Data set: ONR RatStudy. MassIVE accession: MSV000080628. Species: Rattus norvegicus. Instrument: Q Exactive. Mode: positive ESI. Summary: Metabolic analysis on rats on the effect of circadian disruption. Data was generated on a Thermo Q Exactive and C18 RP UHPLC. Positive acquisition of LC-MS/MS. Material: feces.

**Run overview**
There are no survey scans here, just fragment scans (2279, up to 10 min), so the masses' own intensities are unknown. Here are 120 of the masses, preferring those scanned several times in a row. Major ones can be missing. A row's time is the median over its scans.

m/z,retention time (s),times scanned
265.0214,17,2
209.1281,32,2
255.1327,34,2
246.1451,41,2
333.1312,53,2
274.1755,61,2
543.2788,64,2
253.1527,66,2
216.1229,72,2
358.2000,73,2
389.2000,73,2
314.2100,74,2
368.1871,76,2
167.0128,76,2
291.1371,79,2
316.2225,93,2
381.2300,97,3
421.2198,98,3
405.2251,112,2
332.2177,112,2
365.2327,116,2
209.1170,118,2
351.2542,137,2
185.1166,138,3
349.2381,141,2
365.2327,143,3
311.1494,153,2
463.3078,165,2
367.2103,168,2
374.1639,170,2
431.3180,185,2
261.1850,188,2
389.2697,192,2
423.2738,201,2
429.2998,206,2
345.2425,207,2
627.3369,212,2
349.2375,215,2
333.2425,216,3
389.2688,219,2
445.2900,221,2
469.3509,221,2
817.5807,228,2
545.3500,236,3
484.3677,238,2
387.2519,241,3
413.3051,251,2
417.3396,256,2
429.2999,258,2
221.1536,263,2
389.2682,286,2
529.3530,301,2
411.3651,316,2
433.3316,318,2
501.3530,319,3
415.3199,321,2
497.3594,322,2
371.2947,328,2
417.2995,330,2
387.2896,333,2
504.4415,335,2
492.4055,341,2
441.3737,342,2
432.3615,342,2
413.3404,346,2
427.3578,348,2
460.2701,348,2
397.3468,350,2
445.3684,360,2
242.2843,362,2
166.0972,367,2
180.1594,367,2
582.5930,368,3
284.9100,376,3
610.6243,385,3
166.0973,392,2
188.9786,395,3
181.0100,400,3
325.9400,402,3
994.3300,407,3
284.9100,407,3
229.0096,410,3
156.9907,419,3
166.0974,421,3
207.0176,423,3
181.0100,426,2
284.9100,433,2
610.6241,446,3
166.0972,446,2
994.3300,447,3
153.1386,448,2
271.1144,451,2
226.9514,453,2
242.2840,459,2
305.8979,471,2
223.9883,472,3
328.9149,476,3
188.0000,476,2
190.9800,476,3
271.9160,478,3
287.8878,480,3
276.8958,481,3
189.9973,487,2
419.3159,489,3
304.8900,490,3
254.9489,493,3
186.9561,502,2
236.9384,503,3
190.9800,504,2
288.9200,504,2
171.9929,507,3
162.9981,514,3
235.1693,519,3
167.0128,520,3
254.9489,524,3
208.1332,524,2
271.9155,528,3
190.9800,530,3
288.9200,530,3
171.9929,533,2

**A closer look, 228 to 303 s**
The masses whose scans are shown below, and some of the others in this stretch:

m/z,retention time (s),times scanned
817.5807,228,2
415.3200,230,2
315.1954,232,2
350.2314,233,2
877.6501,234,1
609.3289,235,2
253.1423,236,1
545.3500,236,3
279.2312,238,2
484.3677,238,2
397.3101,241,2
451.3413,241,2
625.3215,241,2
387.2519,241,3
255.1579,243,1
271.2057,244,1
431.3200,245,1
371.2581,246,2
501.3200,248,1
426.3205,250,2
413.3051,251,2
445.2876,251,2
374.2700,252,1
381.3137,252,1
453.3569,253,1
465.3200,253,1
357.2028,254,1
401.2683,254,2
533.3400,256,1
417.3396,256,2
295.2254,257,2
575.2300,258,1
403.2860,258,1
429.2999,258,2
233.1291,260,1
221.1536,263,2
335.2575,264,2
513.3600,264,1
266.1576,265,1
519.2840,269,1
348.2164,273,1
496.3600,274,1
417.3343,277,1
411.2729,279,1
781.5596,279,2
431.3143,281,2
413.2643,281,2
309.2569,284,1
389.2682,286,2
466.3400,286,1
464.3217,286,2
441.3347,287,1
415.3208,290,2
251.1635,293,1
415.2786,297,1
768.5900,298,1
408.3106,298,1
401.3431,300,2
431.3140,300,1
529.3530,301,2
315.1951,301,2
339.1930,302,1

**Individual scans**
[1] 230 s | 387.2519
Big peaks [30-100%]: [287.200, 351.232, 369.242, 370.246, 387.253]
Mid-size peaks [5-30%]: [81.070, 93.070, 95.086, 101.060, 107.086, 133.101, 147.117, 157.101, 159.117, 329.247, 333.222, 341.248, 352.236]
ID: The ion is C24H35O4+. Likely class: Steroids and steroid derivatives.
Fragment ions: 387.253 C24H35O4+ precursor; 369.242 C24H33O3+ (loss of H2O); 351.232 C24H31O2+ (loss of 2 H2O); 341.248 C23H33O2+ (loss of CH2O2); 333.222 C24H29O+ (loss of 3 H2O); 329.247 C22H33O2+ (loss of C2H2O2); 287.200 C19H27O2+ (loss of C5H8O2); 159.117 C12H15+; 157.101 C12H13+; 147.117 C11H15+; 133.101 C10H13+; 107.086 C8H11+; 101.060 C5H9O2+; 95.086 C7H11+; 93.070 C7H9+; 81.070 C6H9+

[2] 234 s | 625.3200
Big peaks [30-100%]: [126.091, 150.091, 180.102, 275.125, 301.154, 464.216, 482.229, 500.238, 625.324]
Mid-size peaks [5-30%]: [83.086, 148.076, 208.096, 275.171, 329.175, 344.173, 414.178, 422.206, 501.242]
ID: C33H45N4O8+; most likely C33H44N4O8 as [M+H]+. No structure assigned. Likely class: Tetrapyrroles and derivatives.
Fragment ions: 625.324 C33H45N4O8+ precursor; 500.238 C26H34N3O7+ (loss of C7H11NO); 482.229 C26H32N3O6+ (loss of C7H13NO2); 464.216 C26H30N3O5+ (loss of C7H15NO3); 422.206 C24H28N3O4+; 414.178 C22H26N2O6+•; 301.154 C17H21N2O3+; 275.171 C11H23N4O4+; 275.125 C11H19N2O6+; 208.096 C11H14NO3+; 180.102 C10H14NO2+; 150.091 C9H12NO+; 148.076 C9H10NO+; 126.091 C7H12NO+; 83.086 C6H11+

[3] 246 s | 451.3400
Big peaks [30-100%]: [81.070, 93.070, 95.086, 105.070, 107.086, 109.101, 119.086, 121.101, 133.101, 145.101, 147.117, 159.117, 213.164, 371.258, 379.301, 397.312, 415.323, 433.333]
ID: C27H47O5+; most likely C27H46O5 as [M+H]+. No structure assigned. Likely class: Steroids and steroid derivatives.
Fragment ions: 433.333 C27H45O4+ (loss of H2O); 415.323 C27H43O3+ (loss of 2 H2O); 397.312 C27H41O2+ (loss of 3 H2O); 379.301 C27H39O+; 371.258 C24H35O3+; 213.164 C16H21+; 159.117 C12H15+; 147.117 C11H15+; 145.101 C11H13+; 133.101 C10H13+; 119.086 C9H11+; 109.101 C8H13+; 107.086 C8H11+; 105.070 C8H9+; 95.086 C7H11+; 93.070 C7H9+; 81.070 C6H9+

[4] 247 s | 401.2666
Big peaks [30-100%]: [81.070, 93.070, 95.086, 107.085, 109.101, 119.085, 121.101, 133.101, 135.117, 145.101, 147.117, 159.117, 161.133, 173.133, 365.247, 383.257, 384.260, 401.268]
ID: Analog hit: 9-acetyl-17-hydroxy-10,14-dimethyl-20-oxahexacyclo[11.9.0.0<2,10>.0<4,9>.0<14, 19>.0<19,21>]docosane | CC(=O)C12CCCCC1CC1C3CC4OC45CC(O)CCC5(C)C3CCC12C | [M+H-H2O]+ | delta +31.9898 | +O2. That gives C25H37O4+. Treat the relationship as a lead only.
Fragment ions: 401.268 C25H37O4+ precursor; 383.257 C25H35O3+ (loss of H2O); 365.247 C25H33O2+ (loss of 2 H2O); 173.133 C13H17+; 161.133 C12H17+; 159.117 C12H15+; 147.117 C11H15+; 145.101 C11H13+; 135.117 C10H15+; 133.101 C10H13+; 119.085 C9H11+; 109.101 C8H13+; 107.085 C8H11+; 95.086 C7H11+; 93.070 C7H9+; 81.070 C6H9+

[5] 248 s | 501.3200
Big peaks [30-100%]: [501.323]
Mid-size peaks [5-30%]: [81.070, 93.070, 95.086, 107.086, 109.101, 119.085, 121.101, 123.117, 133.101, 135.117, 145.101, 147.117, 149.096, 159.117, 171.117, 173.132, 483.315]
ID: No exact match. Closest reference: Cucurbitacin IIb, CC(C)(O)CCC(=O)C(C)(O)C1C(O)CC2(C)C3CC=C4C(CC(O)C(O)C4(C)C)C3(C)C(=O)CC12C ([M+H-H2O]+ 503.3367), shifted by -2.0157 (-H2). That gives C30H45O6+. Treat the relationship as a lead only.
Fragment ions: 501.323 C30H45O6+ precursor; 173.132 C13H17+; 171.117 C13H15+; 159.117 C12H15+; 149.096 C10H13O+; 147.117 C11H15+; 145.101 C11H13+; 135.117 C10H15+; 133.101 C10H13+; 119.085 C9H11+; 109.101 C8H13+; 107.086 C8H11+; 95.086 C7H11+; 93.070 C7H9+; 81.070 C6H9+

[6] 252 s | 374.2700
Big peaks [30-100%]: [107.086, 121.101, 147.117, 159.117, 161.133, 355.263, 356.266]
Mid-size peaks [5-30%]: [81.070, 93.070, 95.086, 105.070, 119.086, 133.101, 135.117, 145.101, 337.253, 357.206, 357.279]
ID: Best ion formula, uncertain: C23H36NO3+.
Fragment ions: 161.133 C12H17+; 159.117 C12H15+; 147.117 C11H15+; 145.101 C11H13+; 135.117 C10H15+; 133.101 C10H13+; 119.086 C9H11+; 107.086 C8H11+; 105.070 C8H9+; 95.086 C7H11+; 93.070 C7H9+; 81.070 C6H9+

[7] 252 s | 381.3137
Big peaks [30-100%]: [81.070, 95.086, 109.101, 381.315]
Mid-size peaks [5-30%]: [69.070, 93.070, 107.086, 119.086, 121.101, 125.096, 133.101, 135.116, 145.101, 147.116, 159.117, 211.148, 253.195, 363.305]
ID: The ion is C27H41O+. Likely class: Steroids and steroid derivatives. May be an in-source fragment.
Fragment ions: 381.315 C27H41O+ precursor; 363.305 C27H39+ (loss of H2O); 253.195 C19H25+ (loss of C8H16O); 211.148 C16H19+ (loss of C11H22O); 159.117 C12H15+; 147.116 C11H15+; 145.101 C11H13+; 135.116 C10H15+; 133.101 C10H13+; 125.096 C8H13O+; 119.086 C9H11+; 109.101 C8H13+; 107.086 C8H11+; 95.086 C7H11+; 93.070 C7H9+; 81.070 C6H9+; 69.070 C5H9+

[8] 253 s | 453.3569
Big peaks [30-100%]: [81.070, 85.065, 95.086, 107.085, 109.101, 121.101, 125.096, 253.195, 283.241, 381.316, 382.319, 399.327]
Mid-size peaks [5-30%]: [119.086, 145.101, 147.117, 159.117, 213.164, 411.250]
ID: Tentative: 5beta-Bufol (C27H48O5, [M+H]+), CC(CCCC(C)(O)CO)C1CCC2C3C(O)CC4CC(O)CCC4(C)C3CC(O)C12C, or a close isomer. Could also be CC(CO)C(O)CCC(C)C1CCC2C3C(O)CC4CC(O)CCC4(C)C3CC(O)C12C. Belongs to Steroids and steroid derivatives.
Fragment ions: 399.327 C27H43O2+ (loss of 3 H2O); 381.316 C27H41O+; 213.164 C16H21+; 159.117 C12H15+; 147.117 C11H15+; 145.101 C11H13+; 119.086 C9H11+; 109.101 C8H13+; 107.085 C8H11+; 95.086 C7H11+

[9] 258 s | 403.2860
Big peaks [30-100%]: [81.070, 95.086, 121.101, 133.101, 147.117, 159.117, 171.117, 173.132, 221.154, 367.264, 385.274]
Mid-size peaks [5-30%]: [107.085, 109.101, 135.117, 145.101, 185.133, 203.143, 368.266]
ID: Level 3: related to the [M+H-2H2O]+ ion of Muricholic acid, CC(CCC(=O)O)C1CCC2C3C(O)C(O)C4CC(O)CCC4(C)C3CCC12C, with +CH2O (+30.0106 Da). That gives C25H39O4+. Treat the relationship as a lead only.
Fragment ions: 385.274 C25H37O3+ (loss of H2O); 367.264 C25H35O2+ (loss of 2 H2O); 203.143 C14H19O+; 185.133 C14H17+; 173.132 C13H17+; 159.117 C12H15+; 147.117 C11H15+; 145.101 C11H13+; 135.117 C10H15+; 133.101 C10H13+; 109.101 C8H13+; 107.085 C8H11+; 95.086 C7H11+; 81.070 C6H9+

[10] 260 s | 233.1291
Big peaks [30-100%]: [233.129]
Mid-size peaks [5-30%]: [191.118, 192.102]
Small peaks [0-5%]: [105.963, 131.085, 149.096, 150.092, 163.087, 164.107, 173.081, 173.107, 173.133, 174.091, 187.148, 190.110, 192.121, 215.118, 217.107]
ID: The ion is C13H17N2O2+.
Fragment ions: 233.129 C13H17N2O2+ precursor; 215.118 C13H15N2O+ (loss of H2O); 192.102 C11H14NO2+ (loss of C2H3N); 191.118 C11H15N2O+ (loss of C2H2O); 190.110 C11H14N2O+•; 174.091 C11H12NO+ (loss of C2H5NO); 173.107 C11H13N2+ (loss of C2H4O2); 164.107 C10H14NO+ (loss of C3H3NO); 163.087 C9H11N2O+ (loss of C4H6O); 150.092 C9H12NO+ (loss of C4H5NO); 149.096 C10H13O+ (loss of C3H4N2O); 131.085 C10H11+ (loss of C3H6N2O2)

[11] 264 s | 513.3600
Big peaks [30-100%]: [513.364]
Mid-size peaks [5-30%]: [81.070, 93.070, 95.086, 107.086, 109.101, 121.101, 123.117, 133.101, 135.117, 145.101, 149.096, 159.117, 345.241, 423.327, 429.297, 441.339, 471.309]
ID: Level 3: C32H48O5 | [M+H]+ | AKBA or isomer | CC(=O)OC1CCC2(C)C(CCC3(C)C2C(=O)C=C2C4C(C)C(C)CCC4(C)CCC23C)C1(C)C(=O)O. Class: Lipids and lipid-like molecules > Prenol lipids.
Fragment ions: 159.117 C12H15+; 149.096 C10H13O+; 145.101 C11H13+; 135.117 C10H15+; 133.101 C10H13+; 123.117 C9H15+; 109.101 C8H13+; 107.086 C8H11+; 95.086 C7H11+; 93.070 C7H9+; 81.070 C6H9+

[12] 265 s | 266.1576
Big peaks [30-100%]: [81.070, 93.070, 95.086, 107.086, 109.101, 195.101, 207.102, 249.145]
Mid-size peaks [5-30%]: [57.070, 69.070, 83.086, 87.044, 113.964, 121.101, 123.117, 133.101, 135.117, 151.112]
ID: Low-mass fragments fit 135.117 C10H15+, 133.101 C10H13+, 123.117 C9H15+, 109.101 C8H13+, 107.086 C8H11+, 95.086 C7H11+, 93.070 C7H9+, 83.086 C6H11+, 81.070 C6H9+, 69.070 C5H9+, 57.070 C4H9+.

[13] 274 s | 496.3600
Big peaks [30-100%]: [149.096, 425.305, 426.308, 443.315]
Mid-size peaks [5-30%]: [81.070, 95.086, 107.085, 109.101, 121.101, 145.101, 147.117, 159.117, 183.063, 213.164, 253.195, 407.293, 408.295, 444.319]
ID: C28H50NO6+; most likely C28H46O6 as [M+NH4]+. No structure assigned. Likely class: Steroids and steroid derivatives.
Fragment ions: 443.315 C28H43O4+ (loss of 2 H2O + NH3); 425.305 C28H41O3+; 407.293 C28H39O2+; 253.195 C19H25+; 213.164 C16H21+; 159.117 C12H15+; 149.096 C10H13O+; 147.117 C11H15+; 145.101 C11H13+; 109.101 C8H13+; 107.085 C8H11+; 95.086 C7H11+; 81.070 C6H9+
Chance of each structure for C28H46O6 [M+NH4]+: CC(CC=CC(CO)CC(=O)O)C1CCC2C3C(O)CC4CC(O)CCC4(C)C3CC(O)C12C (0.14); CCC1C(O)C2C(CC(O)C3(C)C(C(C)CC4(C(=O)O)CC4O)CCC23)C2(C)CCC(O)CC12 (0.06); something else (0.80)

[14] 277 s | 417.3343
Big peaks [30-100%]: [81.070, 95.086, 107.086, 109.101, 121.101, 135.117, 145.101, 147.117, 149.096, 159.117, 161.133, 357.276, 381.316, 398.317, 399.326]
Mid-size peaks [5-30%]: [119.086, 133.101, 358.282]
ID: The ion is C27H45O3+. Likely class: Steroids and steroid derivatives.
Fragment ions: 399.326 C27H43O2+ (loss of H2O); 398.317 C27H42O2+•; 381.316 C27H41O+ (loss of 2 H2O); 161.133 C12H17+; 159.117 C12H15+; 149.096 C10H13O+; 147.117 C11H15+; 145.101 C11H13+; 135.117 C10H15+; 133.101 C10H13+; 119.086 C9H11+; 109.101 C8H13+; 107.086 C8H11+; 95.086 C7H11+; 81.070 C6H9+
Chance of each structure for C27H44O3 [M+H]+: Secalciferol, C=C1CCC(O)CC1=CC=C1CCCC2(C)C1CCC2C(C)CCC(O)C(C)(C)O (0.11); epoxy-7alpha-hydroxycholesterol, CC(CCC1OC1(C)C)C1CCC2C3C(O)C=C4CC(O)CCC4(C)C3CCC12C (0.04); Calcitriol, C=C1C(=CC=C2CCCC3(C)C2CCC3C(C)CCCC(C)(C)O)CC(O)CC1O (0.03); something else (0.82)

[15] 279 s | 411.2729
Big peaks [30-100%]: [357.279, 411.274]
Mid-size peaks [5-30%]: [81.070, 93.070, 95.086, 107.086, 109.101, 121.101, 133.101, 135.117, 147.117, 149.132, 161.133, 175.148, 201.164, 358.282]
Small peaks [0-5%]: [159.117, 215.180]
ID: Low-mass fragments fit 161.133 C12H17+, 159.117 C12H15+, 149.132 C11H17+, 147.117 C11H15+, 135.117 C10H15+, 133.101 C10H13+, 109.101 C8H13+, 107.086 C8H11+, 95.086 C7H11+, 93.070 C7H9+, 81.070 C6H9+.

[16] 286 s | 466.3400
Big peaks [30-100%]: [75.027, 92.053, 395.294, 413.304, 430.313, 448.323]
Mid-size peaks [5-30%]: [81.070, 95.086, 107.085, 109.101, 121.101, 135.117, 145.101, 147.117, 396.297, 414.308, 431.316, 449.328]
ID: Low-mass fragments fit 147.117 C11H15+, 145.101 C11H13+, 135.117 C10H15+, 109.101 C8H13+, 107.085 C8H11+, 95.086 C7H11+, 81.070 C6H9+.

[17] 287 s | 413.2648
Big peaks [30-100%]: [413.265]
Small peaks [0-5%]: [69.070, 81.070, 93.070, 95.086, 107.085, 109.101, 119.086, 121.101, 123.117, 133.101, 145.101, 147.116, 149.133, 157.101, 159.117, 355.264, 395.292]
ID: Best ion formula, uncertain: C24H38NaO4+.
Fragment ions: 413.265 C24H38NaO4+ precursor; 355.264 C24H35O2+; 159.117 C12H15+; 157.101 C12H13+; 149.133 C11H17+; 147.116 C11H15+; 145.101 C11H13+; 133.101 C10H13+; 123.117 C9H15+; 119.086 C9H11+; 109.101 C8H13+; 107.085 C8H11+; 95.086 C7H11+; 93.070 C7H9+; 81.070 C6H9+; 69.070 C5H9+

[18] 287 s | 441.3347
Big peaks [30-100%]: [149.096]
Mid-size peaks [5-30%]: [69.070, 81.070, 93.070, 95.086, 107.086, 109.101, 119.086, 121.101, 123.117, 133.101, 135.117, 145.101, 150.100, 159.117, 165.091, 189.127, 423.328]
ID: Level 3: related to the [M+H]+ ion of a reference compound, CC1(C(=O)O)CCC2(C)CCC3(C)C(=C2C1)CC(=O)C1C2(C)CCC(=O)C(C)(C)C2CCC13C, with -CO (-27.9949 Da). Formula C29H44O3, [M+H]+. Treat the relationship as a lead only.
Fragment ions: 423.328 C29H43O2+ (loss of H2O); 159.117 C12H15+; 149.096 C10H13O+; 145.101 C11H13+; 135.117 C10H15+; 133.101 C10H13+; 123.117 C9H15+; 119.086 C9H11+; 109.101 C8H13+; 107.086 C8H11+; 95.086 C7H11+; 93.070 C7H9+; 81.070 C6H9+; 69.070 C5H9+

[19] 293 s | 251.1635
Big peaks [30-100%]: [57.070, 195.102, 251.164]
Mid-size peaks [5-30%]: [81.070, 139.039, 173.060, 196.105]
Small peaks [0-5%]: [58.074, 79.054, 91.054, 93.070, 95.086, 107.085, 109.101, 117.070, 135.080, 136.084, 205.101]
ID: C15H22O3, [M+H]+: 3,5-Di-Tert-Butyl-4-Hydroxybenzoic Acid or an isomer (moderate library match). c1c(C(=O)O)cc(C(C)(C)C)c(O)c1C(C)(C)C. Class: Benzene and substituted derivatives.
Fragment ions: 251.164 C15H23O3+ precursor; 195.102 C11H15O3+ (loss of C4H8); 139.039 C7H7O3+ (loss of C8H16); 57.070 C4H9+ (loss of C11H14O3)

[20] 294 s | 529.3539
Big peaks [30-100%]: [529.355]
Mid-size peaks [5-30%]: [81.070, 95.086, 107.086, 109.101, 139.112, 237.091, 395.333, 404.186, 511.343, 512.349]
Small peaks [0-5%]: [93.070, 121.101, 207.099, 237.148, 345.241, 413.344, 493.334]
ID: Best ion formula, uncertain: C32H49O6+.
Fragment ions: 529.355 C32H49O6+ precursor; 511.343 C32H47O5+ (loss of H2O); 493.334 C32H45O4+ (loss of 2 H2O); 413.344 C28H45O2+ (loss of C4H4O4); 395.333 C28H43O+ (loss of C4H6O5); 345.241 C22H33O3+ (loss of C10H16O3); 237.148 C14H21O3+; 237.091 C16H13O2+; 139.112 C9H15O+; 109.101 C8H13+; 107.086 C8H11+; 95.086 C7H11+; 93.070 C7H9+; 81.070 C6H9+

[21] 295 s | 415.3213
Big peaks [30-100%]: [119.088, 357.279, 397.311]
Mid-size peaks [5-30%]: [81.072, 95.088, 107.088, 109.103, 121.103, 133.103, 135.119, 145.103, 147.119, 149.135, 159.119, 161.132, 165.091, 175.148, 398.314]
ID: The ion is C27H43O3+. A better scan would help confirm this.

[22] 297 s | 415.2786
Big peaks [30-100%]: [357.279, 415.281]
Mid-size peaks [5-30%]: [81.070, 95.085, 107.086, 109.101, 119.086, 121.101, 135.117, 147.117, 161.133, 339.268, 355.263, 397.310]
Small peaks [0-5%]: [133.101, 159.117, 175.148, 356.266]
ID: The ion is C24H40NaO4+. Likely class: Steroids and steroid derivatives.
Fragment ions: 415.281 C24H40NaO4+ precursor; 175.148 C13H19+; 161.133 C12H17+; 159.117 C12H15+; 147.117 C11H15+; 135.117 C10H15+; 133.101 C10H13+; 119.086 C9H11+; 109.101 C8H13+; 107.086 C8H11+; 95.085 C7H11+; 81.070 C6H9+

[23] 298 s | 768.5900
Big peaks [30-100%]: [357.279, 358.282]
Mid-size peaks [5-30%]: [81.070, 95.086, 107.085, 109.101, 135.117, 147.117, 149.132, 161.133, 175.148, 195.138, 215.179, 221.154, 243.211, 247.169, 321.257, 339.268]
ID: Best ion formula, uncertain: C48H79O7+. The selected precursor is its M+1 isotope peak.

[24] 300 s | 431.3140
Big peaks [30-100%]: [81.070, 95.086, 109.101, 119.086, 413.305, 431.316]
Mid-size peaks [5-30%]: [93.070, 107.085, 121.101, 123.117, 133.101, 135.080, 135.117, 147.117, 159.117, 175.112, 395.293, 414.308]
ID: Level 3: related to the [M+H-H2O]+ ion of ChenoDeoxyCholic acid, CC(CCC(=O)O)C1CCC2C3C(O)CC4CC(O)CCC4(C)C3CCC12C, with +C3H4O (+56.0262 Da). Ion formula C27H43O4+. The scaffold is a hypothesis.
Fragment ions: 431.316 C27H43O4+ precursor; 413.305 C27H41O3+ (loss of H2O); 395.293 C27H39O2+ (loss of 2 H2O); 175.112 C12H15O+; 159.117 C12H15+; 147.117 C11H15+; 135.117 C10H15+; 135.080 C9H11O+; 133.101 C10H13+; 123.117 C9H15+; 119.086 C9H11+; 109.101 C8H13+; 107.085 C8H11+; 95.086 C7H11+; 93.070 C7H9+; 81.070 C6H9+

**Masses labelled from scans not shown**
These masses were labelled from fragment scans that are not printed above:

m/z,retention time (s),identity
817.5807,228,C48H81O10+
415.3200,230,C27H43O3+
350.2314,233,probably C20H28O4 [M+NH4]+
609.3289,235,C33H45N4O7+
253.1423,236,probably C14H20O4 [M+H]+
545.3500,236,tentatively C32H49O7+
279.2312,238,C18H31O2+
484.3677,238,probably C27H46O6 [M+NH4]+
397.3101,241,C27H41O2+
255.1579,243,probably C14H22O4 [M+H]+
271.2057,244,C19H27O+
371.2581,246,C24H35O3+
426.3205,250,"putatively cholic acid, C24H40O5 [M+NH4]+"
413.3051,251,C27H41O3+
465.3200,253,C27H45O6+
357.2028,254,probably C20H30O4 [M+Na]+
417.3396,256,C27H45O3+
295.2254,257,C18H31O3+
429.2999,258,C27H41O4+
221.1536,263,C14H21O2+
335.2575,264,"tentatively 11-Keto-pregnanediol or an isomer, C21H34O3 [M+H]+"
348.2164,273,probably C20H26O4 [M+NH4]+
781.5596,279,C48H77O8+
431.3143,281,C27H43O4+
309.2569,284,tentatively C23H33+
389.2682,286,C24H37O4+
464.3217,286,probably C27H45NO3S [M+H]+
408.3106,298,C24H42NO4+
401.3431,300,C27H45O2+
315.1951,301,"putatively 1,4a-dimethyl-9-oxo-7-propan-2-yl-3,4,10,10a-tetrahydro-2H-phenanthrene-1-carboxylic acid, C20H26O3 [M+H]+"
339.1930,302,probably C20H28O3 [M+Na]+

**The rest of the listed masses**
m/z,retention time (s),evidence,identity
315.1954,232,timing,probably [M+H-H2O]+ of the molecule that gives 350.2314 (C20H28O4)
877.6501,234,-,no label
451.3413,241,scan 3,probably C27H46O5 [M+H]+
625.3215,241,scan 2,probably C33H44N4O8 [M+H]+
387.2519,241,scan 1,C24H35O4+
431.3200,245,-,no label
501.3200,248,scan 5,C30H45O6+
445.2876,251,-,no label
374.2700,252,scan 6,tentatively C23H36NO3+
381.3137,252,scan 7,C27H41O+
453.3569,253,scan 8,"tentatively 5beta-Bufol or an isomer, C27H48O5 [M+H]+"
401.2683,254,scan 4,C25H37O4+
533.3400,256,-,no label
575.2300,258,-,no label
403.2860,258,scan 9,C25H39O4+
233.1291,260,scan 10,C13H17N2O2+
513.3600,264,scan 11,"tentatively AKBA or an isomer, C32H48O5 [M+H]+"
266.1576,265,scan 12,no label
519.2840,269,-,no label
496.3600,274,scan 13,probably C28H46O6 [M+NH4]+
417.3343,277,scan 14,C27H45O3+
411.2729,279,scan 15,no label
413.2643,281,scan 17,tentatively C24H38NaO4+
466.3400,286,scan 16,no label
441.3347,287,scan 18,probably C29H44O3 [M+H]+
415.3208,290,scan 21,probably C27H43O3+
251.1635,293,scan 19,"tentatively 3,5-Di-Tert-Butyl-4-Hydroxybenzoic Acid or an isomer, C15H22O3 [M+H]+, usually a lab contaminant"
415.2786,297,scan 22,C24H40NaO4+
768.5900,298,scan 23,perhaps an isotope peak of C48H79O7+
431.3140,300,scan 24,C27H43O4+
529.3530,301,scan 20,tentatively C32H49O6+

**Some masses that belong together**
- At 233 s, 2 masses probably come from one molecule, C20H28O4: 350.2314 [M+NH4]+ and 315.1954 [M+H-H2O]+.